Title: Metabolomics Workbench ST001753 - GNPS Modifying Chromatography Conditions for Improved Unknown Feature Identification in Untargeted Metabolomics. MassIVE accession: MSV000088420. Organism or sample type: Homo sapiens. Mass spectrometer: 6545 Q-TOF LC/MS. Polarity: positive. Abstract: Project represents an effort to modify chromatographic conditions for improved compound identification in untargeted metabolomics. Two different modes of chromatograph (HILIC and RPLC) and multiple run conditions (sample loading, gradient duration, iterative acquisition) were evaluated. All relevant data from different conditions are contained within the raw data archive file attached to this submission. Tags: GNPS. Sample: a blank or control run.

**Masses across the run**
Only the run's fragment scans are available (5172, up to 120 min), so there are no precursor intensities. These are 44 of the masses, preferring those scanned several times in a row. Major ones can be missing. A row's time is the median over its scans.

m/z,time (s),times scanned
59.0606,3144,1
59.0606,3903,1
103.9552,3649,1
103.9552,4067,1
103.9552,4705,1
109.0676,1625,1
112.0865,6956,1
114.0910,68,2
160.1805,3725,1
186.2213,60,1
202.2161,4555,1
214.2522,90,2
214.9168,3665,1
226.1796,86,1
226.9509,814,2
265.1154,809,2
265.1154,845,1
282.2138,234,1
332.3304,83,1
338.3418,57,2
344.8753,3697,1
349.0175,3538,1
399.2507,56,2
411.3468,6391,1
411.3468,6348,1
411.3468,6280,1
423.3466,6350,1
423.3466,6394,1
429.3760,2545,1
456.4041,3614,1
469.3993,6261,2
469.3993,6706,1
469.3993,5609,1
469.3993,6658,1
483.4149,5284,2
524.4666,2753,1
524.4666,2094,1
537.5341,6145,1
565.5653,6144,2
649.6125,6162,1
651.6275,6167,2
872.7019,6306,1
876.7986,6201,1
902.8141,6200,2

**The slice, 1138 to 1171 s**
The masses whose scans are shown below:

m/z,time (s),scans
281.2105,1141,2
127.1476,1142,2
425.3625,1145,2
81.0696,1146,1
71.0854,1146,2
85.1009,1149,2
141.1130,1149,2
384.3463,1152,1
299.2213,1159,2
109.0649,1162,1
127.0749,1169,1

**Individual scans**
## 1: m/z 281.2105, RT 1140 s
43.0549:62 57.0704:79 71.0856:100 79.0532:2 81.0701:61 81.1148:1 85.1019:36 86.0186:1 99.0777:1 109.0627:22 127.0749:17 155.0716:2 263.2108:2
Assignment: Ion formula C17H29O3+; adduct and structure open. (p = 0.99).
Assigned peaks:
43.0549: C3H7+
57.0704: C4H9+
71.0856: C5H11+
81.0701: C6H9+
85.1019: C6H13+ (C11H16O3 lost)
127.0749: C7H11O2+ (C10H18O lost)

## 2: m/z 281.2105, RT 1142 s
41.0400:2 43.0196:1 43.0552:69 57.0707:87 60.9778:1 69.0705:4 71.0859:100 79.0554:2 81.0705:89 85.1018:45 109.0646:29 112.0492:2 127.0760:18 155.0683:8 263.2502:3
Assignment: Ion formula C17H29O3+; adduct and structure open. (p = 0.99).
Assigned peaks:
43.0552: C3H7+
57.0707: C4H9+
69.0705: C5H9+
71.0859: C5H11+
81.0705: C6H9+
85.1018: C6H13+ (C11H16O3 lost)
109.0646: C7H9O+ (C10H20O2 lost)
127.0760: C7H11O2+ (C10H18O lost)

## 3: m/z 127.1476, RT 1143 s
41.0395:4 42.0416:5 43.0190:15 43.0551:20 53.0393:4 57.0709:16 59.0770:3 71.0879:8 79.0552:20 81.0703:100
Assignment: Ion formula C9H19+; adduct and structure open. Some main peaks are unassigned, so the spectrum may be mixed.

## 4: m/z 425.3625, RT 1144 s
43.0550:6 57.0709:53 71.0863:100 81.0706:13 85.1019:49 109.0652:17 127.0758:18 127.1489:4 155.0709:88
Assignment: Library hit: DINCH; C26H48O4; [M+H]+; CC(C)CCCCCCOC(=O)C1CCCCC1C(=O)OCCCCCCC(C)C. A positional isomer or stereoisomer could give the same spectrum.
Assigned peaks:
57.0709: C4H9+
71.0863: C5H11+
81.0706: C6H9+
85.1019: C6H13+
109.0652: C7H9O+
127.0758: C7H11O2+
127.1489: C9H19+
155.0709: C8H11O3+

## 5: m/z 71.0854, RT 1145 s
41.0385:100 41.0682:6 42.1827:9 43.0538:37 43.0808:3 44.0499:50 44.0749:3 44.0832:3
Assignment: Ion formula C5H11+; adduct and structure open. (p = 0.99).
Assigned peaks:
41.0385: C3H5+ (C2H6 lost)
43.0538: C3H7+ (C2H4 lost)

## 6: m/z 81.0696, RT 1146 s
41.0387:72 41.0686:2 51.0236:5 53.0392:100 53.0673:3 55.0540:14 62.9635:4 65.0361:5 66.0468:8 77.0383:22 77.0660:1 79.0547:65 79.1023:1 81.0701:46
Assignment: Ion formula probably C6H9+. (p = 0.73).
Assigned peaks:
41.0387: C3H5+ (C3H4 lost)
51.0236: C4H3+ (C2H6 lost)
53.0392: C4H5+ (C2H4 lost)
55.0540: C4H7+ (C2H2 lost)
81.0701: C6H9+ (precursor)

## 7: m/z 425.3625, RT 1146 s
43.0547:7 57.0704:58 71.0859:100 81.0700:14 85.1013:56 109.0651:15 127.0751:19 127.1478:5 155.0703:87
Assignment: Level 2: DINCH | C26H48O4 | [M+H]+ | CC(C)CCCCCCOC(=O)C1CCCCC1C(=O)OCCCCCCC(C)C No standard was run, so an isomer is possible.
Assigned peaks:
57.0704: C4H9+
71.0859: C5H11+
81.0700: C6H9+
85.1013: C6H13+
109.0651: C7H9O+
127.0751: C7H11O2+
127.1478: C9H19+
155.0703: C8H11O3+

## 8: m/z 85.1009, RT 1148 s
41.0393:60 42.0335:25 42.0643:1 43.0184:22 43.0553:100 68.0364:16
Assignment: Ion formula C6H13+; adduct and structure open. (p = 0.92).
Assigned peaks:
41.0393: C3H5+ (C3H8 lost)
43.0553: C3H7+ (C3H6 lost)

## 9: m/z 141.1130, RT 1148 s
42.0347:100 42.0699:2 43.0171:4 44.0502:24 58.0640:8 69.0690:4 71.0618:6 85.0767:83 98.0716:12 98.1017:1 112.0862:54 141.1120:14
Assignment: Putatively Methenamine (C6H12N4, [M+H]+): C1N2CN3CN1CN(C2)C3. Class: Triazinanes.
Assigned peaks:
42.0347: C2H4N+ (C4H9N3 lost)
44.0502: C2H6N+ (C4H7N3 lost)
58.0640: C3H8N+ (C3H5N3 lost)
85.0767: C4H9N2+ (C2H4N2 lost)
98.0716: C4H8N3+ (C2H5N lost)
112.0862: C5H10N3+ (CH3N lost)
141.1120: C6H13N4+ (precursor)

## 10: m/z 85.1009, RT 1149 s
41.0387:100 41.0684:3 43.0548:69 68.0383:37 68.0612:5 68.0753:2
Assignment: Ion formula C6H13+; adduct and structure open. (p = 0.93).
Assigned peaks:
41.0387: C3H5+ (C3H8 lost)
43.0548: C3H7+ (C3H6 lost)

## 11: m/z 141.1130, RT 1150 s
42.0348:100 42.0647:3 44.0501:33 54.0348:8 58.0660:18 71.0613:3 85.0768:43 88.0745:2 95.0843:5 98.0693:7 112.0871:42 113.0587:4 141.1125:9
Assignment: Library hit: Methenamine; C6H12N4; [M+H]+; C1N2CN3CN1CN(C2)C3. Compound class: Organoheterocyclic compounds > Triazinanes.
Assigned peaks:
42.0348: C2H4N+ (C4H9N3 lost)
44.0501: C2H6N+ (C4H7N3 lost)
58.0660: C3H8N+ (C3H5N3 lost)
71.0613: C3H7N2+ (C3H6N2 lost)
85.0768: C4H9N2+ (C2H4N2 lost)
112.0871: C5H10N3+ (CH3N lost)
141.1125: C6H13N4+ (precursor)

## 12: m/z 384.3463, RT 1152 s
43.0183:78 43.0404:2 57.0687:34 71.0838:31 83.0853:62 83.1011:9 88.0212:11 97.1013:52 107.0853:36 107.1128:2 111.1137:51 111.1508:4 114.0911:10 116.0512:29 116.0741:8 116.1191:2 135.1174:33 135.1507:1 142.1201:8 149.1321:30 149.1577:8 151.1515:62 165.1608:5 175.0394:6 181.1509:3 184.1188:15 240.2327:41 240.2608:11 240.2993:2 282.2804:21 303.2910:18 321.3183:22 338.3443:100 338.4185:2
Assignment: C23H46NO3+; most likely C23H45NO3 as [M+H]+. No structure assigned. (p = 0.99).
Assigned peaks:
43.0183: C2H3O+
83.0853: C6H11+
97.1013: C7H13+
107.0853: C8H11+
114.0911: C6H12NO+
135.1174: C10H15+
149.1321: C11H17+
240.2327: C15H30NO+ (C8H16O2 lost)
282.2804: C18H36NO+ (C5H10O2 lost)
303.2910: C18H39O3+ (C5H7N lost)
338.3443: C22H44NO+ (CH2O2 lost)

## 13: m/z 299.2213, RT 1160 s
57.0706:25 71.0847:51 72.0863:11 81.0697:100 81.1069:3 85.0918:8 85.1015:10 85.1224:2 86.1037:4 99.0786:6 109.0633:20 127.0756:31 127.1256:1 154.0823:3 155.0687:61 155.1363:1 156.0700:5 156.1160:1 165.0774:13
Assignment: Ion formula probably C17H31O4+. The call may need more than this one scan. (p = 0.64).
Assigned peaks:
57.0706: C4H9+
71.0847: C5H11+
81.0697: C6H9+
85.1015: C6H13+
127.0756: C7H11O2+ (C10H20O2 lost)

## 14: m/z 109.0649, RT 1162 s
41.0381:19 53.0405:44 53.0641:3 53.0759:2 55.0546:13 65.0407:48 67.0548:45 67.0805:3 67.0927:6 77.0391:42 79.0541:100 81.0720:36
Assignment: Ion formula probably C7H9O+. (p = 0.87).
Assigned peaks:
41.0381: C3H5+ (C4H4O lost)
55.0546: C4H7+ (C3H2O lost)
67.0548: C5H7+ (C2H2O lost)
77.0391: C6H5+ (CH4O lost)
79.0541: C6H7+ (CH2O lost)

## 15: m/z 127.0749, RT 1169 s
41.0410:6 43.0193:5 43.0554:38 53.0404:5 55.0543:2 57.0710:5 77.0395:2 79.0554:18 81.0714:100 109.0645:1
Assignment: Ion formula probably C7H11O2+. The call may need more than this one scan.

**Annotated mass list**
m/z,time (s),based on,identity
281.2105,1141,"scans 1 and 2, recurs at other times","C17H29O3+ (perhaps background, or a peak's tail)"
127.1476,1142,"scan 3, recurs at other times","probably C9H19+ (the spectrum may be mixed) (perhaps background, or a peak's tail)"
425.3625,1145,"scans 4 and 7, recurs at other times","putatively DINCH, C26H48O4 [M+H]+, usually a lab contaminant (perhaps background, or a peak's tail)"
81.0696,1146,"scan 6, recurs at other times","tentatively C6H9+ (perhaps background, or a peak's tail)"
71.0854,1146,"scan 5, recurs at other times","C5H11+ (perhaps background, or a peak's tail)"
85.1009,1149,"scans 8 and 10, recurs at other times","C6H13+ (perhaps background, or a peak's tail)"
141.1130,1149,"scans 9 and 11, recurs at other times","putatively Methenamine, C6H12N4 [M+H]+, usually a lab contaminant (perhaps background, or a peak's tail)"
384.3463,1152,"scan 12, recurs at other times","probably C23H45NO3 [M+H]+ (perhaps background, or a peak's tail)"
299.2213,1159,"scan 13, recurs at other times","tentatively C17H31O4+ (perhaps background, or a peak's tail)"
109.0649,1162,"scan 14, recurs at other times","tentatively C7H9O+ (perhaps background, or a peak's tail)"
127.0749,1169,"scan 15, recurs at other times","tentatively C7H11O2+ (perhaps background, or a peak's tail)"